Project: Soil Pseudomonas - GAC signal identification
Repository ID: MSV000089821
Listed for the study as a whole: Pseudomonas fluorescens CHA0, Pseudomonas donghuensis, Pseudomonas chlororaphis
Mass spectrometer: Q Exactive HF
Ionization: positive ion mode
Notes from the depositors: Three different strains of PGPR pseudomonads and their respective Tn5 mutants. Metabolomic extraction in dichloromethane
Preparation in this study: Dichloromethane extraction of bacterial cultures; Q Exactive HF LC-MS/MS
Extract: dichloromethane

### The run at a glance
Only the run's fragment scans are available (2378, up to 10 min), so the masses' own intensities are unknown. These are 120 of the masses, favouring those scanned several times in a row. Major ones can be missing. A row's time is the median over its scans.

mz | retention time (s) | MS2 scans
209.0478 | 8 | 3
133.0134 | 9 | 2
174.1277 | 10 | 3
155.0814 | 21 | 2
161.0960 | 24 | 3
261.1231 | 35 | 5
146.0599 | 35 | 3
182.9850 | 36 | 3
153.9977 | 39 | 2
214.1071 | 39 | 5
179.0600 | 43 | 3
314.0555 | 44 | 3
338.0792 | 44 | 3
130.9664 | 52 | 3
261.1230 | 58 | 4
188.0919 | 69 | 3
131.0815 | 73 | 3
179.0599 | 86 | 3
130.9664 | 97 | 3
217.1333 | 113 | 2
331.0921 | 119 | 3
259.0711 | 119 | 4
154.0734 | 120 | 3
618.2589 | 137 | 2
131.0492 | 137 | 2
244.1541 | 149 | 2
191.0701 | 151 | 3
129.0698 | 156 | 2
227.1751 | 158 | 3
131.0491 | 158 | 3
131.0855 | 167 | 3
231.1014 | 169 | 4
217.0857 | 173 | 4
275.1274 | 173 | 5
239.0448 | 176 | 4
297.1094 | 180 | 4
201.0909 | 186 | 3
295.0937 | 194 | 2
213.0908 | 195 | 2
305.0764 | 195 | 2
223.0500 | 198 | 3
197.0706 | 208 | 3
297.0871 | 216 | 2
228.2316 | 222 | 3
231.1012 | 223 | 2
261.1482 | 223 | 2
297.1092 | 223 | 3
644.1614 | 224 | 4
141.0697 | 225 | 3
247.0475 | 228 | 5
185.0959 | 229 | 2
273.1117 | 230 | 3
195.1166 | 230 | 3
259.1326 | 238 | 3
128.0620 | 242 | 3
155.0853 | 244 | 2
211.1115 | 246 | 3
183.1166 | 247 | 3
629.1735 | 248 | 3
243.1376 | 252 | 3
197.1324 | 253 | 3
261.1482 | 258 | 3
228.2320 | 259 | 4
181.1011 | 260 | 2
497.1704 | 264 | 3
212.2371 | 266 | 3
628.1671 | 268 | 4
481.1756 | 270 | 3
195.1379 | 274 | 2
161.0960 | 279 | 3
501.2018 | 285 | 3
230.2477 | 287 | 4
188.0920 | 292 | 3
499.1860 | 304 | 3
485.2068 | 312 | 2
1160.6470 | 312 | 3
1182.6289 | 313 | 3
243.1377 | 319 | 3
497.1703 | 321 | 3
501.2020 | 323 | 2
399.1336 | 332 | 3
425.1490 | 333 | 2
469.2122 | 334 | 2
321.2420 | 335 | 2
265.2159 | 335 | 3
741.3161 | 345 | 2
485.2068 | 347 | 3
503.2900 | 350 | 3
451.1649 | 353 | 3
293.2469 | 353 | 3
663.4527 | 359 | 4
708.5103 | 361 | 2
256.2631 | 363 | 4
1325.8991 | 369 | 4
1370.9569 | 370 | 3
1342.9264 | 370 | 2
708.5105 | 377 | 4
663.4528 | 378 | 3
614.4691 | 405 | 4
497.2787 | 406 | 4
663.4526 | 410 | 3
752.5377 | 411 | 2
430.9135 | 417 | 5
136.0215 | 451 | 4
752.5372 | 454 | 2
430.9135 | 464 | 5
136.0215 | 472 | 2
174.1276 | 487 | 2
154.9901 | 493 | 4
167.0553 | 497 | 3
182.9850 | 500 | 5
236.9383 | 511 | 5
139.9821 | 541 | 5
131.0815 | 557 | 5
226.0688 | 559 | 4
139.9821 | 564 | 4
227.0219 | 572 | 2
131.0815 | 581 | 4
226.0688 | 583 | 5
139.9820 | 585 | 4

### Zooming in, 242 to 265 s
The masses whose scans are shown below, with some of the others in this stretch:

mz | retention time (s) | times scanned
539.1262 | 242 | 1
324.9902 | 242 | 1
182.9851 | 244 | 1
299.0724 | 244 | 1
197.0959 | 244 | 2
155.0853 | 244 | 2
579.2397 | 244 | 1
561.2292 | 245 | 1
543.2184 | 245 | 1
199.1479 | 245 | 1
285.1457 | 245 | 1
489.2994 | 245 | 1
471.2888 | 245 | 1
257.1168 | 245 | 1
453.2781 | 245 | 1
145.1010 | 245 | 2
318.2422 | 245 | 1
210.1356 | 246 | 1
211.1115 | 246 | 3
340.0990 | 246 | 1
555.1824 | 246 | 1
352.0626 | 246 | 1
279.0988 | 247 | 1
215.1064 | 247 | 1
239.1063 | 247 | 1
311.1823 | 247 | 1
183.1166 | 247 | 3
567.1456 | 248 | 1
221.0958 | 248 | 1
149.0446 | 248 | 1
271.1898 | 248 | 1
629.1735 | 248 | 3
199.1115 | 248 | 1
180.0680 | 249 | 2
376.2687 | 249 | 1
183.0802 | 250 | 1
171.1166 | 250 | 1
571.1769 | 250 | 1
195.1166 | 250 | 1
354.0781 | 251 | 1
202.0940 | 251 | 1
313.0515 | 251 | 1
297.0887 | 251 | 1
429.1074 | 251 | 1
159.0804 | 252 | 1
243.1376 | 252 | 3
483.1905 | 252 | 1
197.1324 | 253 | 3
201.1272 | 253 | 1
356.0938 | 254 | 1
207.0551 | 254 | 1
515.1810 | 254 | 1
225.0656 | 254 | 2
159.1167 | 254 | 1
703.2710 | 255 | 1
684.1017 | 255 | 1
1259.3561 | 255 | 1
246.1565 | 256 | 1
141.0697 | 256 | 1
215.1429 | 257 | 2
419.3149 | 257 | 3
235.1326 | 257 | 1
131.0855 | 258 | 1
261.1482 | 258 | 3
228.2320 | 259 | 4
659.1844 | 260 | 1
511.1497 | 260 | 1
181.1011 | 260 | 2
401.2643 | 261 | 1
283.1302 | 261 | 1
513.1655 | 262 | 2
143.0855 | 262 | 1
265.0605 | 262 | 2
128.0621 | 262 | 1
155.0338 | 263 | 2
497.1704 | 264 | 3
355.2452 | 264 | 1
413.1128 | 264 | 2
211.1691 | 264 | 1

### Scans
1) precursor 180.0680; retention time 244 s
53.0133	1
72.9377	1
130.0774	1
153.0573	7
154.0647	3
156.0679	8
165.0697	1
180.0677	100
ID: Mass differences fit HCN to 153.0573. Formula: undetermined. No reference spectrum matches.

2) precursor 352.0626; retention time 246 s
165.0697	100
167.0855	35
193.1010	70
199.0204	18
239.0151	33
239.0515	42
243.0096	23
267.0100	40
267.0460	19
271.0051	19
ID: Formula: undetermined. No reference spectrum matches.

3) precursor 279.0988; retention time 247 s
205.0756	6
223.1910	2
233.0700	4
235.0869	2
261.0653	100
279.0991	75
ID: Composition C16H16NaO3+; not identified further. This ion alone may not settle the call.

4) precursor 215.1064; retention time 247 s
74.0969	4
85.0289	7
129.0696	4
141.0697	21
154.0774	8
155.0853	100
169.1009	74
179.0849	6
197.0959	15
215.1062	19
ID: Ion C14H15O2+, likely [M+H]+ of C14H14O2; structure open. (p = 0.75).
Annotated peaks: 85.0289 C4H5O2+ | 141.0697 C11H9+ | 155.0853 C12H11+ | 169.1009 C13H13+ | 179.0849 C14H11+ | 197.0959 C14H13O+ | 215.1062 C14H15O2+ precursor

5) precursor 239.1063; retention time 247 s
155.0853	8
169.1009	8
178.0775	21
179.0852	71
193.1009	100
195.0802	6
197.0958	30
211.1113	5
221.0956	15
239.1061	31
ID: Composition C16H15O2+; not identified further. (p = 0.99).
Annotated peaks: 155.0853 C12H11+ | 169.1009 C13H13+ | 178.0775 C14H10+• | 179.0852 C14H11+ | 193.1009 C15H13+ | 195.0802 C14H11O+ | 197.0958 C14H13O+ | 211.1113 C15H15O+ | 221.0956 C16H13O+ | 239.1061 C16H15O2+ precursor

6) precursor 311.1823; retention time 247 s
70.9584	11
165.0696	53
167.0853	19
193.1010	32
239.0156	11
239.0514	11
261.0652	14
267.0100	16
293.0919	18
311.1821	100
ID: Formula candidates: C21H27S+ 0.08. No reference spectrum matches.

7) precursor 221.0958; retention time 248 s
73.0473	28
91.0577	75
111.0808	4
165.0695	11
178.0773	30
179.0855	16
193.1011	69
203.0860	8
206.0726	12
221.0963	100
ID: Composition C16H13O+; not identified further. (p = 1.00).
Annotated peaks: 165.0695 C13H9+ | 178.0773 C14H10+• | 179.0855 C14H11+ | 193.1011 C15H13+ | 203.0860 C16H11+ | 206.0726 C15H10O+• | 221.0963 C16H13O+ precursor

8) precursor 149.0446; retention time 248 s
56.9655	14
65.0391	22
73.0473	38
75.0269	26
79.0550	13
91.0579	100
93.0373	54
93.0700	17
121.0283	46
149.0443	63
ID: Formula: undetermined. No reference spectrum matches.

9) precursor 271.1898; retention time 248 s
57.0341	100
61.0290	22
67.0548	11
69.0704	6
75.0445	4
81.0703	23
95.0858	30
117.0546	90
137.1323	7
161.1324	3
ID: Ion C15H27O4+, likely [M+H]+ of C15H26O4; structure open. (p = 0.87).
Annotated peaks: 57.0341 C3H5O+ | 61.0290 C2H5O2+ | 67.0548 C5H7+ | 69.0704 C5H9+ | 81.0703 C6H9+ | 95.0858 C7H11+ | 117.0546 C5H9O3+ | 137.1323 C10H17+

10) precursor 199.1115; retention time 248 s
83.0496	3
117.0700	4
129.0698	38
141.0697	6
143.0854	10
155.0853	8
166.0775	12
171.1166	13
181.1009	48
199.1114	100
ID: Composition C14H15O+; not identified further. (p = 1.00).
Annotated peaks: 83.0496 C5H7O+ | 117.0700 C9H9+ | 129.0698 C10H9+ | 141.0697 C11H9+ | 143.0854 C11H11+ | 155.0853 C12H11+ | 166.0775 C13H10+• | 171.1166 C13H15+ | 181.1009 C14H13+ | 199.1114 C14H15O+ precursor

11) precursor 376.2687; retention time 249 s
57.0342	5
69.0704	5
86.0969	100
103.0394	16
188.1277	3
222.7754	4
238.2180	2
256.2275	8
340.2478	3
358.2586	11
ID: Tentative composition C19H38NO6+. (p = 0.78).
Annotated peaks: 57.0342 C3H5O+ | 69.0704 C5H9+ | 86.0969 C5H12N+ | 103.0394 C4H7O3+ | 256.2275 C15H30NO2+ | 358.2586 C19H36NO5+

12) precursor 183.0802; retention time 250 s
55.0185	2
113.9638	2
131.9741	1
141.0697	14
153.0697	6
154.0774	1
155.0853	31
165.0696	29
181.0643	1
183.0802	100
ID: Composition C13H11O+; not identified further. (p = 1.00).
Annotated peaks: 55.0185 C3H3O+ | 141.0697 C11H9+ | 153.0697 C12H9+ | 155.0853 C12H11+ | 165.0696 C13H9+ | 183.0802 C13H11O+ precursor

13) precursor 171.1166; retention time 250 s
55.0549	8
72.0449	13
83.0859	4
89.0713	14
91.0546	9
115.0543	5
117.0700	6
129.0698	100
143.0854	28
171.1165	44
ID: Composition C13H15+; not identified further. (p = 0.99).
Annotated peaks: 55.0549 C4H7+ | 91.0546 C7H7+ | 115.0543 C9H7+ | 117.0700 C9H9+ | 129.0698 C10H9+ | 143.0854 C11H11+ | 171.1165 C13H15+ precursor

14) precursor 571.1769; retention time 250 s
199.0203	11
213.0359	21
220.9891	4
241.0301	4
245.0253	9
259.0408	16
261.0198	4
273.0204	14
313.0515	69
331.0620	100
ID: Formula candidates: C24H31N2O14+ 0.50. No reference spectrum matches.

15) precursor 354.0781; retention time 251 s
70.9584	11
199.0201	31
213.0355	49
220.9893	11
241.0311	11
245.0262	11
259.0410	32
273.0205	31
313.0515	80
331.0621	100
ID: Reads as iron adduct ion (FeC18H20NO3+). (p = 0.83)

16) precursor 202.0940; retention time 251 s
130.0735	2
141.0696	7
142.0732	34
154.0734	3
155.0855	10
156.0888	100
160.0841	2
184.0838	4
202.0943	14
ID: Mass differences fit CH2O2 to 156.0888, C2H4O2 to 142.0732. Formula: undetermined. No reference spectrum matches.

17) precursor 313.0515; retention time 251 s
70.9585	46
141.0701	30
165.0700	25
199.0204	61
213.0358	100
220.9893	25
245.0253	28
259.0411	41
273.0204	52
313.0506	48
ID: Formula candidates: C14H11F2O6+ 0.80. Top candidate: [M+H]+ of C14H10F2O6. Assuming C14H11F2O6+: assigned ions: 273.0204 C11H7F2O6+, 199.0204 C9H5F2O3+, 165.0700 C13H9+, 141.0701 C11H9+. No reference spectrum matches.

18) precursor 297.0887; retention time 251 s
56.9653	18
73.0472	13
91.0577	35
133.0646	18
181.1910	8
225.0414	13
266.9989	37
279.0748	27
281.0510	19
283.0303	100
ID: Composition C16H18KO3+; not identified further. This ion alone may not settle the call. Much of the strong signal is not assigned to this ion.

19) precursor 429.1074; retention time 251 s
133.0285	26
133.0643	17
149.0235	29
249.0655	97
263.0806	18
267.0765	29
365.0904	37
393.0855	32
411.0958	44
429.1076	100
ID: Level 4: C17H14FN8O5+.
Annotated peaks: 133.0285 C8H5O2+ | 149.0235 C8H5O3+ | 263.0806 C9H8FN8O+ | 365.0904 C16H10FN8O2+ | 393.0855 C17H10FN8O3+ | 411.0958 C17H12FN8O4+ | 429.1076 C17H14FN8O5+ precursor

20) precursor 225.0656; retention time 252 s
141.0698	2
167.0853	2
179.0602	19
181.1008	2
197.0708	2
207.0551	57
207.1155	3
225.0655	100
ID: Composition C13H9N2O2+; not identified further. (p = 1.00).
Annotated peaks: 179.0602 C12H7N2+ | 207.0551 C13H7N2O+ | 225.0655 C13H9N2O2+ precursor

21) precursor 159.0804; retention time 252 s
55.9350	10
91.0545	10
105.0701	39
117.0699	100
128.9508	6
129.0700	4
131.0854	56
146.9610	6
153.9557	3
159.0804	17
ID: Composition C11H11O+; not identified further. (p = 0.99).
Annotated peaks: 91.0545 C7H7+ | 105.0701 C8H9+ | 117.0699 C9H9+ | 131.0854 C10H11+ | 159.0804 C11H11O+ precursor

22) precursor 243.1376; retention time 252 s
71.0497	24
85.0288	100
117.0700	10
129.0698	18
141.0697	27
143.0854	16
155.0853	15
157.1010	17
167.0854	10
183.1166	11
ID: Composition C16H19O2+; not identified further. (p = 0.99).
Annotated peaks: 71.0497 C4H7O+ | 85.0288 C4H5O2+ | 117.0700 C9H9+ | 129.0698 C10H9+ | 141.0697 C11H9+ | 143.0854 C11H11+ | 155.0853 C12H11+ | 157.1010 C12H13+ | 167.0854 C13H11+ | 183.1166 C14H15+

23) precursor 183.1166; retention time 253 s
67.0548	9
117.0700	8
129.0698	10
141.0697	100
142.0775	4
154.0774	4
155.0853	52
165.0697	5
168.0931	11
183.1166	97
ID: Composition C14H15+; not identified further. (p = 1.00).
Annotated peaks: 67.0548 C5H7+ | 117.0700 C9H9+ | 129.0698 C10H9+ | 141.0697 C11H9+ | 155.0853 C12H11+ | 168.0931 C13H12+• | 183.1166 C14H15+ precursor

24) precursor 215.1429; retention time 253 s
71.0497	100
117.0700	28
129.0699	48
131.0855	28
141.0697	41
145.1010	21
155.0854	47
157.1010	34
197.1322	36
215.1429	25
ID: Composition C15H19O+; not identified further. (p = 1.00).
Annotated peaks: 71.0497 C4H7O+ | 117.0700 C9H9+ | 129.0699 C10H9+ | 131.0855 C10H11+ | 141.0697 C11H9+ | 145.1010 C11H13+ | 155.0854 C12H11+ | 157.1010 C12H13+ | 197.1322 C15H17+ | 215.1429 C15H19O+ precursor

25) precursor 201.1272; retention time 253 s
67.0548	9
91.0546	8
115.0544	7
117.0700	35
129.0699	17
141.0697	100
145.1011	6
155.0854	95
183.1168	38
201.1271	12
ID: Composition C14H17O+; not identified further. (p = 0.99).
Annotated peaks: 67.0548 C5H7+ | 91.0546 C7H7+ | 115.0544 C9H7+ | 117.0700 C9H9+ | 129.0699 C10H9+ | 141.0697 C11H9+ | 145.1011 C11H13+ | 155.0854 C12H11+ | 183.1168 C14H15+ | 201.1271 C14H17O+ precursor

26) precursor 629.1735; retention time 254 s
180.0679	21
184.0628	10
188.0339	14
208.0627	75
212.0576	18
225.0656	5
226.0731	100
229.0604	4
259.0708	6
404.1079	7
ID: Best formula C26H25FN8O10 as [M+H]+; not identified further.
Annotated peaks: 180.0679 C7H7FN5+ | 188.0339 C10H6NO3+ | 225.0656 C13H9N2O2+

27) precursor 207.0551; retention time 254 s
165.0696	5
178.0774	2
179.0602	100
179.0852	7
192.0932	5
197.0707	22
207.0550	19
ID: Tentatively phenazine-1-carboxylic acid, O=C(O)c1cccc2nc3ccccc3nc12 (C13H8N2O2, [M+H-H2O]+). This ion alone may not settle the call. (p = 0.53).
Annotated peaks: 179.0602 C12H7N2+ | 207.0550 C13H7N2O+ precursor

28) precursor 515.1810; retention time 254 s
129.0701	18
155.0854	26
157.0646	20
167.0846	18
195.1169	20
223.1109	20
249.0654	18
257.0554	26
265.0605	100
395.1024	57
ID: Tentative composition C29H27N2O7+. This ion alone may not settle the call. (p = 0.70).
Annotated peaks: 129.0701 C10H9+ | 155.0854 C12H11+ | 157.0646 C11H9O+ | 195.1169 C15H15+ | 249.0654 C15H9N2O2+ | 257.0554 C13H9N2O4+ | 265.0605 C15H9N2O3+ | 395.1024 C24H15N2O4+

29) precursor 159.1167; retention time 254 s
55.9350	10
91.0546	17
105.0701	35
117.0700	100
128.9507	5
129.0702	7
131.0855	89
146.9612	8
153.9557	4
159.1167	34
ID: Composition C12H15+; not identified further. (p = 1.00).
Annotated peaks: 91.0546 C7H7+ | 105.0701 C8H9+ | 117.0700 C9H9+ | 129.0702 C10H9+ | 131.0855 C10H11+ | 159.1167 C12H15+ precursor

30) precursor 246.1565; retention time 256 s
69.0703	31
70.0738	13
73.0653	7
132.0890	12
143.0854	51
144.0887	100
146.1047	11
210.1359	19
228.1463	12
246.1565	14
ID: Tentative composition C16H21O2+. The selected precursor is its M+1 isotope peak.

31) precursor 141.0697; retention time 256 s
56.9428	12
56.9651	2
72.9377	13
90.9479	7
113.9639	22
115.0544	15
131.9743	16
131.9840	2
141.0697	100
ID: Tentative composition C11H9+.

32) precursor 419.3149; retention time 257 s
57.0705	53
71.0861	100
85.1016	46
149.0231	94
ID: Ion C26H43O4+, likely [M+H]+ of C26H42O4; structure open. (p = 0.99). Likely class: Benzene and substituted derivatives.
Annotated peaks: 57.0705 C4H9+ | 71.0861 C5H11+ | 85.1016 C6H13+ | 149.0231 C8H5O3+

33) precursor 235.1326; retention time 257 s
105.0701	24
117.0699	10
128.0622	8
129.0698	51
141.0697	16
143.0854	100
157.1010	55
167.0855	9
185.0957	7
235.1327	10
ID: Composition C14H19O3+; not identified further. (p = 1.00).
Annotated peaks: 105.0701 C8H9+ | 117.0699 C9H9+ | 129.0698 C10H9+ | 141.0697 C11H9+ | 143.0854 C11H11+ | 157.1010 C12H13+ | 167.0855 C13H11+ | 185.0957 C13H13O+ | 235.1327 C14H19O3+ precursor

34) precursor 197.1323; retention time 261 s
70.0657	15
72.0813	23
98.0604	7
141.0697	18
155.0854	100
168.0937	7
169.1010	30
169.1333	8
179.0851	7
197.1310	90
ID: Mass differences fit C2H4 to 169.1010, C3H6 to 155.0854, C4H8 to 141.0697. Low-mass fragments fit 169.1010 C13H13+, 155.0854 C12H11+, 141.0697 C11H9+. Formula: undetermined. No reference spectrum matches.

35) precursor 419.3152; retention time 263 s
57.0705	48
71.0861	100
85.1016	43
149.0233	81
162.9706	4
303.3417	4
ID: Ion C26H43O4+, likely [M+H]+ of C26H42O4; structure open. (p = 0.98). Likely class: Benzene and substituted derivatives.
Annotated peaks: 57.0705 C4H9+ | 71.0861 C5H11+ | 85.1016 C6H13+ | 149.0233 C8H5O3+

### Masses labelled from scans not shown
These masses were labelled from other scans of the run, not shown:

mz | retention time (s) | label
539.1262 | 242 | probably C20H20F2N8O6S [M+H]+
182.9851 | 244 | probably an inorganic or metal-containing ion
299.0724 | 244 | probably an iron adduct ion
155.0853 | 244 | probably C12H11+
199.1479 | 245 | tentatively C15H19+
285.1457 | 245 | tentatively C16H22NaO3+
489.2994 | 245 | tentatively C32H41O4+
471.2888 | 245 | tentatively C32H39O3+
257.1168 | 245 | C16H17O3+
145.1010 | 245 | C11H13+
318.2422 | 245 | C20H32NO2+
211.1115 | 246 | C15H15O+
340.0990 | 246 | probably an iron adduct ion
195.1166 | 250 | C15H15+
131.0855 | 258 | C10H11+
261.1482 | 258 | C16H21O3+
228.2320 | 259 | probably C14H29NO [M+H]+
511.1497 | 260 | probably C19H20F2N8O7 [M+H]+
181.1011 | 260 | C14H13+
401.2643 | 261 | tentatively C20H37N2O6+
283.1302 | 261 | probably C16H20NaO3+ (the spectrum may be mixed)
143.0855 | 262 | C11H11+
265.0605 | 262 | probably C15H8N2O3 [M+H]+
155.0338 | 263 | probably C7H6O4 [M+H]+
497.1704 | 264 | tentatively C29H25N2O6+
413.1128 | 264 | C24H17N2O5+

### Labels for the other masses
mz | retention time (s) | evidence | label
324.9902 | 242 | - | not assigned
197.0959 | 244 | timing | probably [M+H-H2O]+ of the molecule that gives 215.1064 (C14H14O2)
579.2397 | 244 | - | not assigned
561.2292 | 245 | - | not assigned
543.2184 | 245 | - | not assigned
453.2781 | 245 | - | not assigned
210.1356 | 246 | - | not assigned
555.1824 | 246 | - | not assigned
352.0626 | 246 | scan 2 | not assigned
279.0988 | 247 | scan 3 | probably C16H16NaO3+
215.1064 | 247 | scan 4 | probably C14H14O2 [M+H]+
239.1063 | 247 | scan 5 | C16H15O2+
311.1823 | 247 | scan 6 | not assigned
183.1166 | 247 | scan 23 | C14H15+
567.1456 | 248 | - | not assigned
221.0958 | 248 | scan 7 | C16H13O+
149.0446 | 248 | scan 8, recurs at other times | not assigned (perhaps background, or a peak's tail)
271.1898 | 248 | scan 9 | probably C15H26O4 [M+H]+
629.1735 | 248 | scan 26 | probably C26H25FN8O10 [M+H]+
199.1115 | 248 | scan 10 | C14H15O+
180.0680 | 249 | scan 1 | not assigned
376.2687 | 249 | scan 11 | tentatively C19H38NO6+
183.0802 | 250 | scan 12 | C13H11O+
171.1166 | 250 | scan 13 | C13H15+
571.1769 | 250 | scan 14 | not assigned
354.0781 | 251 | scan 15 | probably an iron adduct ion
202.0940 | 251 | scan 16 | not assigned
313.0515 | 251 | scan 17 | not assigned
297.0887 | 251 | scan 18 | probably C16H18KO3+ (the spectrum may be mixed)
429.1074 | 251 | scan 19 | C17H14FN8O5+
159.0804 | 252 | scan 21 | C11H11O+
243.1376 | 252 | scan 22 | C16H19O2+
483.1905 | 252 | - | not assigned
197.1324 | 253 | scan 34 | not assigned
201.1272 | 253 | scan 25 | C14H17O+
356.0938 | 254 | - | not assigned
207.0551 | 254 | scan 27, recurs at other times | tentatively phenazine-1-carboxylic acid, C13H8N2O2 [M+H-H2O]+ (perhaps background, or a peak's tail)
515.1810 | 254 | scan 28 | tentatively C29H27N2O7+
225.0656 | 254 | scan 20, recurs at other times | C13H9N2O2+ (perhaps background, or a peak's tail)
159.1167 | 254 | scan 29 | C12H15+
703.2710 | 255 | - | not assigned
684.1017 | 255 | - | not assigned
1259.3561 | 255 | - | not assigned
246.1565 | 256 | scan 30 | perhaps an isotope peak of C16H21O2+
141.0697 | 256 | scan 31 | tentatively C11H9+
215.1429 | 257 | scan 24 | C15H19O+
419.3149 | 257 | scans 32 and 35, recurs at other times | probably C26H42O4 [M+H]+ (perhaps background, or a peak's tail)
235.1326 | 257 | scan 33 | C14H19O3+
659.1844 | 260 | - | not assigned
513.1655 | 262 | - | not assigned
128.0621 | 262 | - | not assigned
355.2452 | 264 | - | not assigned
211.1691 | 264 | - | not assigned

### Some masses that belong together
- At 247 s, 2 masses probably come from one molecule, C14H14O2: 215.1064 [M+H]+ and 197.0959 [M+H-H2O]+.